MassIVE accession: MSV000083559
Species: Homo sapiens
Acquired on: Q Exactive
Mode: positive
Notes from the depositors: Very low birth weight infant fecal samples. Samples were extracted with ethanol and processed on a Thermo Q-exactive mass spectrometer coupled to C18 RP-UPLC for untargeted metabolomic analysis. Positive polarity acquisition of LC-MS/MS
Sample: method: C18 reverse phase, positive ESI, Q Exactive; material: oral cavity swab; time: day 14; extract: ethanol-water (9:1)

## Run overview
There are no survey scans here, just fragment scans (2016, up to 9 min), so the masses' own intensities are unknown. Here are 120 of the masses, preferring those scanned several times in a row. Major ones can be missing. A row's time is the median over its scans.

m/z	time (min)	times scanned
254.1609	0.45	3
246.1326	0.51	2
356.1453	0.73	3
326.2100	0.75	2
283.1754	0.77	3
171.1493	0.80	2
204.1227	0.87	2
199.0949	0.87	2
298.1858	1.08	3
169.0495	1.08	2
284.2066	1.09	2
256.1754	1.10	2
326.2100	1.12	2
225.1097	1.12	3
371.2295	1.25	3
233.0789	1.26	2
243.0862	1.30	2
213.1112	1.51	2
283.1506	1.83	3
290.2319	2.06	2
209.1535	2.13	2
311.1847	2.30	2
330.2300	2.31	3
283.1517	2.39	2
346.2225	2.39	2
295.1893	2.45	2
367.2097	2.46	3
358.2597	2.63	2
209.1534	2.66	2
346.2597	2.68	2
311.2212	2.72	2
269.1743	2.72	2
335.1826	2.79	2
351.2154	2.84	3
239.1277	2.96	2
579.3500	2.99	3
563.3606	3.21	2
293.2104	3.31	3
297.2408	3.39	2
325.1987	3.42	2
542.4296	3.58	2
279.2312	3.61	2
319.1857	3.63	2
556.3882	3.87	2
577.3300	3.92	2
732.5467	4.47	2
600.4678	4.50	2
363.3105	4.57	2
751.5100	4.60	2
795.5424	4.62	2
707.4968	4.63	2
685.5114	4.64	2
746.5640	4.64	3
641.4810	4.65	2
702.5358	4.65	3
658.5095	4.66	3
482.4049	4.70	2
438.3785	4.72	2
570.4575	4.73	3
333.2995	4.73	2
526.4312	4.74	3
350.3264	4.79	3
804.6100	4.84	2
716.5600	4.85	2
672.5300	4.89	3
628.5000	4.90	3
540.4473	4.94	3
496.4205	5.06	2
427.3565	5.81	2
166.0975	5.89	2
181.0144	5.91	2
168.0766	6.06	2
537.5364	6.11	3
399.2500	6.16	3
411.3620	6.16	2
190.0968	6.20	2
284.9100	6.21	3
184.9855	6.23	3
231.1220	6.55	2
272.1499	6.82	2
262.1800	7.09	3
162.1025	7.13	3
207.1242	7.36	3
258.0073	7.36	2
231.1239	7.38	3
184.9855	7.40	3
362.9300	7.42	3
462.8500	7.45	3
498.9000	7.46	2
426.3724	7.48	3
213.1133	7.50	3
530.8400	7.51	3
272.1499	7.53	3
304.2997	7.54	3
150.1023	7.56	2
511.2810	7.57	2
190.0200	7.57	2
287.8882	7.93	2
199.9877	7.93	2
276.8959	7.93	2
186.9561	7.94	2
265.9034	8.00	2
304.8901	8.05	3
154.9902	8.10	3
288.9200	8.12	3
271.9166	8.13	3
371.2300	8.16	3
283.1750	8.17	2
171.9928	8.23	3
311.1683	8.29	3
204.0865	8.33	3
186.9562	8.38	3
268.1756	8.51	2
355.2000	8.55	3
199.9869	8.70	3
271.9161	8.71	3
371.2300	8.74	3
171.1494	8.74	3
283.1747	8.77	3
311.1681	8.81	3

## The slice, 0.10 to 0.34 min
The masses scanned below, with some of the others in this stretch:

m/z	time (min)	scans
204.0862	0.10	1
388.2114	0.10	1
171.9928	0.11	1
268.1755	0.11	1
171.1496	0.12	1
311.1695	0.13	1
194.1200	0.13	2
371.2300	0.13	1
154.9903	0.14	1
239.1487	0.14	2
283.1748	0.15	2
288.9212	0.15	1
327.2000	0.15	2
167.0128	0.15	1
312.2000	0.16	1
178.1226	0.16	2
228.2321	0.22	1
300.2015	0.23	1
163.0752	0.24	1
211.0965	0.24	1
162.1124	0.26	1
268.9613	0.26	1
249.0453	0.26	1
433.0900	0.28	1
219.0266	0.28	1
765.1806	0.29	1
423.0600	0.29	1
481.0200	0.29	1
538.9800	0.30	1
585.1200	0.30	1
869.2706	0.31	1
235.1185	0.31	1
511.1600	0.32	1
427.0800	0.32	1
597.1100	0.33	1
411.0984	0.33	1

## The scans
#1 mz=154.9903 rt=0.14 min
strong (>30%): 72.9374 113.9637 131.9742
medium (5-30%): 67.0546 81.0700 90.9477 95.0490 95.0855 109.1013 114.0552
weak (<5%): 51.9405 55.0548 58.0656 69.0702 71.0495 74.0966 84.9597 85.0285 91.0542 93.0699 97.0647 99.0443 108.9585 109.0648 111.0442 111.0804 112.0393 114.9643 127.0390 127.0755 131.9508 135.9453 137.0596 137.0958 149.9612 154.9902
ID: Likely inorganic or metal-containing ion.

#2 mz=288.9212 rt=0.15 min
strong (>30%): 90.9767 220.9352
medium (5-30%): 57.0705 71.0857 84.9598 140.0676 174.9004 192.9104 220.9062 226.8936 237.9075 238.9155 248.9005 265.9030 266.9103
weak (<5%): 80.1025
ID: Likely inorganic or metal-containing ion.

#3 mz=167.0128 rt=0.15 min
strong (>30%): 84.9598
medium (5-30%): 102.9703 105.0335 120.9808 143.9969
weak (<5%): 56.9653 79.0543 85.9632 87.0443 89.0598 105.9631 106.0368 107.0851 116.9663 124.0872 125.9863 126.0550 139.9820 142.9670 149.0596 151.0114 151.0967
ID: Likely inorganic or metal-containing ion.

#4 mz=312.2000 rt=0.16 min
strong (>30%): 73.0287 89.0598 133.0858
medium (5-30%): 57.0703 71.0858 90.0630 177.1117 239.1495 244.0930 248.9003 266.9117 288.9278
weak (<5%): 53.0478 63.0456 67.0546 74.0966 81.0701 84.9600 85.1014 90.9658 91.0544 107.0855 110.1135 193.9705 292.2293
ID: Likely formula C13H26O7 ([M+NH4]+, ion C13H30NO7+). A better scan would help confirm this.
Possible structures for C13H26O7 [M+NH4]+ (probability):
O=CCCOCCOCCOCCOCCOCCO (in silico) 0.12
OCCOCCOCCOCCOCCOCC1CO1 0.04
something else 0.84
Assigned peaks:
57.0703 = C4H9+
71.0858 = C5H11+
73.0287 = C3H5O2+
81.0701 = C6H9+
85.1014 = C6H13+
89.0598 = C4H9O2+
91.0544 = C7H7+
107.0855 = C8H11+
133.0858 = C6H13O3+
177.1117 = C8H17O4+
239.1495 = C10H23O6+

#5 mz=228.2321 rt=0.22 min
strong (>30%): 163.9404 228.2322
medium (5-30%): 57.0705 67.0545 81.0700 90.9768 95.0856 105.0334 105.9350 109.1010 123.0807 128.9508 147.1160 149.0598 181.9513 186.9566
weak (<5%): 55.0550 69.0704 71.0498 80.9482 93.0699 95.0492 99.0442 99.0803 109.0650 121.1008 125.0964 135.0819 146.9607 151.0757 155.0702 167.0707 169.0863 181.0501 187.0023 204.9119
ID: Ion formula probably C14H30NO+.

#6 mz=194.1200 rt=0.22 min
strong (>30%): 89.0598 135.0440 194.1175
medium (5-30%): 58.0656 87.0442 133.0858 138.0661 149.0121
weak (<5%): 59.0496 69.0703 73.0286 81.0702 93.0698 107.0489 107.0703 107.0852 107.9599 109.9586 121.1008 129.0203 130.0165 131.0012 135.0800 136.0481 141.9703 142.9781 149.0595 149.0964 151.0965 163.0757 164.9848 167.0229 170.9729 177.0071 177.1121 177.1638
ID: Likely formula C11H15NO2 ([M+H]+, ion C11H16NO2+).
Assigned peaks:
58.0656 = C3H8N+
87.0442 = C4H7O2+
135.0440 = C8H7O2+
194.1175 = precursor

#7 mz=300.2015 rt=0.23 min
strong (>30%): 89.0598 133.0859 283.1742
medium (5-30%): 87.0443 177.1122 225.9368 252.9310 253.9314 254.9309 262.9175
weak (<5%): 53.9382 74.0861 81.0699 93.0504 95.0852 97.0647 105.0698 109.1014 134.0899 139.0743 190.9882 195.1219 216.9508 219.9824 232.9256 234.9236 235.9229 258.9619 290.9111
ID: Likely Hexaethylene glycol, OCCOCCOCCOCCOCCOCCO or a close isomer (C12H26O7, [M+NH4]+). Class: Organooxygen compounds.
Possible structures for C12H26O7 [M+NH4]+ (probability):
Hexaethylene glycol, OCCOCCOCCOCCOCCOCCO 0.44
something else 0.56
Assigned peaks:
87.0443 = C4H7O2+
89.0598 = C4H9O2+
133.0859 = C6H13O3+
283.1742 = C12H27O7+

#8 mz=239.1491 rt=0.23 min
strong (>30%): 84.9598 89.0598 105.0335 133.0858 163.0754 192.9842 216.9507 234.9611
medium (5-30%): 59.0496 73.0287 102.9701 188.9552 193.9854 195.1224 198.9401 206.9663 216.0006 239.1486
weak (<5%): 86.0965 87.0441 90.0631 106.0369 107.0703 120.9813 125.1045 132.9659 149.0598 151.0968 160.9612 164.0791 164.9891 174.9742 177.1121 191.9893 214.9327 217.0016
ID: Ion formula probably C10H23O6+. Possibly formed in the source. Some main peaks are unassigned, so the spectrum may be mixed.

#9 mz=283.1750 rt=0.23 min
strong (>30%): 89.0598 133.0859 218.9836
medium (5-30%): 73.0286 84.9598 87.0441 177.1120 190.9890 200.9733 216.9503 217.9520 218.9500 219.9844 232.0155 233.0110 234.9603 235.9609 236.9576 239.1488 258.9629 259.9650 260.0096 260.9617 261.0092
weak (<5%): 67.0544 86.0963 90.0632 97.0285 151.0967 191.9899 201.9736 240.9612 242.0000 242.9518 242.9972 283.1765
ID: Appears at about the same time as scan 7, and together they fit one molecule, C12H26O7, as [M+NH4]+ there and [M+H]+ here. Tentatively Hexaethylene glycol, OCCOCCOCCOCCOCCOCCO or a related isomer (C12H26O7, [M+H]+). Some main peaks are unassigned, so the spectrum may be mixed.

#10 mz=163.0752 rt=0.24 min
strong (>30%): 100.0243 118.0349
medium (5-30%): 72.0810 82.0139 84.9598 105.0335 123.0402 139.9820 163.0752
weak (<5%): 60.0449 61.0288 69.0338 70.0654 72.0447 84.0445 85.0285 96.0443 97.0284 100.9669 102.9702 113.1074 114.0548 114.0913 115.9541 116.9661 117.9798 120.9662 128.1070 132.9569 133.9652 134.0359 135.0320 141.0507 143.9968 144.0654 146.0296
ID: Ion formula probably C10H11O2+. Possibly formed in the source. Some main peaks are unassigned, so the spectrum may be mixed.

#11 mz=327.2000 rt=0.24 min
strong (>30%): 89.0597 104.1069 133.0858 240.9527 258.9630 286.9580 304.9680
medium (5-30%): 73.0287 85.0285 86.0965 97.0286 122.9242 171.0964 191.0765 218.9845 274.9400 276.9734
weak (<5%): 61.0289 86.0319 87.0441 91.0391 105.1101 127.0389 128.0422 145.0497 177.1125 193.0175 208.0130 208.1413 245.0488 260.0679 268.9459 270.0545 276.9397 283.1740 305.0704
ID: Ion formula probably C14H31O8+. A better scan would help confirm this. Some main peaks are unassigned, so the spectrum may be mixed.

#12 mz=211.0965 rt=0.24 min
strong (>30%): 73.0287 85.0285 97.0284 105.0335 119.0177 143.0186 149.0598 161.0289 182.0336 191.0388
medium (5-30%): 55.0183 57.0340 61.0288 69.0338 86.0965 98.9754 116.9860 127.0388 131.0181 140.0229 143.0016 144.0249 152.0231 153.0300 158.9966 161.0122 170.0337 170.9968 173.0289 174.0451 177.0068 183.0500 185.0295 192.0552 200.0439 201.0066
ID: Losses from the precursor: C3H9N to 152.0231. Fragments with one fitting formula: 85.0285 C4H5O2+, 73.0287 C3H5O2+, 69.0338 C4H5O+, 61.0288 C2H5O2+, 57.0340 C3H5O+, 55.0183 C3H3O+.

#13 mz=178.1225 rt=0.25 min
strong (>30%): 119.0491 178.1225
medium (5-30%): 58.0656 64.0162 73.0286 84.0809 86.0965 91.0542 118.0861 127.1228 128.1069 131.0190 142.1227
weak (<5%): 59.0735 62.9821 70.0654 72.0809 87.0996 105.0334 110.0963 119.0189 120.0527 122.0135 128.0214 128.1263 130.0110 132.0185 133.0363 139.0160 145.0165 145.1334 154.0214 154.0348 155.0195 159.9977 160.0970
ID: [M]+ of C11H16NO; best candidate, uncertain: trimethyl(phenacyl)azanium, C[N+](C)(C)CC(=O)c1ccccc1.
Possible structures for C11H16NO [M]+ (probability):
trimethyl(phenacyl)azanium, C[N+](C)(C)CC(=O)c1ccccc1 0.58
something else 0.42
Assigned peaks:
58.0656 = C3H8N+
84.0809 = C5H10N+
86.0965 = C5H12N+
91.0542 = C7H7+
105.0334 = C7H5O+
119.0491 = C8H7O+
128.1069 = C7H14NO+
178.1225 = precursor

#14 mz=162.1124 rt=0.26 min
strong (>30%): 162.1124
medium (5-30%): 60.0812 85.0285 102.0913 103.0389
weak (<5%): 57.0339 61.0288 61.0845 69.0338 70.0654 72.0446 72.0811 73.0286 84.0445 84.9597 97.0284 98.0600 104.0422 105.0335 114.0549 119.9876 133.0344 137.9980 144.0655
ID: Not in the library, but it fragments like 5-Aminovaleric acid betaine (C[N+](C)(C)CCCCC(=O)[O-]) offset by +1.9793 = +O -CH2. That gives C7H15NO3 ([M+H]+). The formula is firmer than the structure.
Assigned peaks:
57.0339 = C3H5O+
60.0812 = C3H10N+
61.0288 = C2H5O2+
85.0285 = C4H5O2+
103.0389 = C4H7O3+
162.1124 = precursor

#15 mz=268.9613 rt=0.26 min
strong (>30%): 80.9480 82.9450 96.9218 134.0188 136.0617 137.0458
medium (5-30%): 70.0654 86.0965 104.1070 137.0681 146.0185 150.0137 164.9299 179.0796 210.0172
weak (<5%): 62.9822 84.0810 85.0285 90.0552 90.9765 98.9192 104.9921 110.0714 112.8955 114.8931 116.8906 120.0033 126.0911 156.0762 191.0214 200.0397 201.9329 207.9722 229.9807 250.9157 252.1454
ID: Unknown.

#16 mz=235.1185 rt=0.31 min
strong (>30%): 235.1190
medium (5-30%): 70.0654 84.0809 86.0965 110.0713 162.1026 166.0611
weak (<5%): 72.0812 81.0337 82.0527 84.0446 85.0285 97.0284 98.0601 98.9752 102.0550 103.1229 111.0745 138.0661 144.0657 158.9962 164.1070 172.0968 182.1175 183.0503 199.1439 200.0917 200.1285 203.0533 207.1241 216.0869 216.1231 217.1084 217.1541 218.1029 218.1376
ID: [M+H]+ of C11H14N4O2: Cyclo(his-pro), O=C1C(Cc2cnc[nH]2)N=C(O)C2CCCN12. Class: Carboxylic acids and derivatives.
Possible structures for C11H14N4O2 [M+H]+ (probability):
Cyclo(his-pro), O=C1C(Cc2cnc[nH]2)N=C(O)C2CCCN12 0.96
something else 0.04
Assigned peaks:
70.0654 = C4H8N+ pyrrolinium (proline/pyrrolidine immonium)
72.0812 = C4H10N+
81.0337 = C5H5O+
84.0446 = C4H6NO+
84.0809 = C5H10N+
85.0285 = C4H5O2+
86.0965 = C5H12N+
97.0284 = C5H5O2+
98.0601 = C5H8NO+
102.0550 = C4H8NO2+
110.0713 = C5H8N3+ histidine immonium
138.0661 = C6H8N3O+
162.1026 = C9H12N3+
164.1070 = C10H14NO+
166.0611 = C7H8N3O2+
207.1241 = C10H15N4O+
217.1084 = C11H13N4O+
235.1190 = precursor

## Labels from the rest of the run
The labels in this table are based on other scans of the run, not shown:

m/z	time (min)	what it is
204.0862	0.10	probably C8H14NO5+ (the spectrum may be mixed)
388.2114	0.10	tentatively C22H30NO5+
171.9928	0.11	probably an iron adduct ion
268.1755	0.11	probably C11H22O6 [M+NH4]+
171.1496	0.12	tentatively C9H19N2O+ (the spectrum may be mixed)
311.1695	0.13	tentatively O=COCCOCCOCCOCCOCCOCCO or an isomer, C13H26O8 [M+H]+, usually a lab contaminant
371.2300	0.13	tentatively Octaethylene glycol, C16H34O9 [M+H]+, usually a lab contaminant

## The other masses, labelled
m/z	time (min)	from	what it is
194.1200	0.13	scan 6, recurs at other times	probably C11H15NO2 [M+H]+ (perhaps background, or a peak's tail)
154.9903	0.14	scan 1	probably an inorganic or metal-containing ion
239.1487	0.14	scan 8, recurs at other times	tentatively C10H23O6+ (the spectrum may be mixed) (perhaps background, or a peak's tail)
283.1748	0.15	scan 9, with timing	probably [M+H]+ of the molecule that gives 300.2015 (likely Hexaethylene glycol or an isomer), usually a lab contaminant
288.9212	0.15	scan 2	probably an inorganic or metal-containing ion
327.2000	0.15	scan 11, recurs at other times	tentatively C14H31O8+ (the spectrum may be mixed) (perhaps background, or a peak's tail)
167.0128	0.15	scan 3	probably an inorganic or metal-containing ion
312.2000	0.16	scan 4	probably C13H26O7 [M+NH4]+
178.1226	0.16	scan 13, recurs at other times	tentatively trimethyl(phenacyl)azanium, C11H16NO [M]+ (perhaps background, or a peak's tail)
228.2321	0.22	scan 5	tentatively C14H30NO+
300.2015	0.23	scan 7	likely Hexaethylene glycol or an isomer, C12H26O7 [M+NH4]+, usually a lab contaminant
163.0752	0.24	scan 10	tentatively C10H11O2+ (the spectrum may be mixed)
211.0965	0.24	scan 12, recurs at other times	not assigned (perhaps background, or a peak's tail)
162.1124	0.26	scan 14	probably C7H15NO3 [M+H]+
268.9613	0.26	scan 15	not assigned
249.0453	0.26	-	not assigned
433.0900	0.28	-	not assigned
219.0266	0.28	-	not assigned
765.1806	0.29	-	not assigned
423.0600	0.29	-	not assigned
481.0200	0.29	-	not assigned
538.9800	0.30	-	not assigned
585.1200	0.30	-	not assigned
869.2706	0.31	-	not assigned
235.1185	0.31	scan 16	Cyclo(his-pro), C11H14N4O2 [M+H]+
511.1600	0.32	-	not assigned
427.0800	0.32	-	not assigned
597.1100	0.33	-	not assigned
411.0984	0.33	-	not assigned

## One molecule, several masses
- At 0.23 min, 2 masses probably come from one molecule, likely Hexaethylene glycol or an isomer (C12H26O7), usually a lab contaminant: 300.2015 [M+NH4]+ and 283.1748 [M+H]+.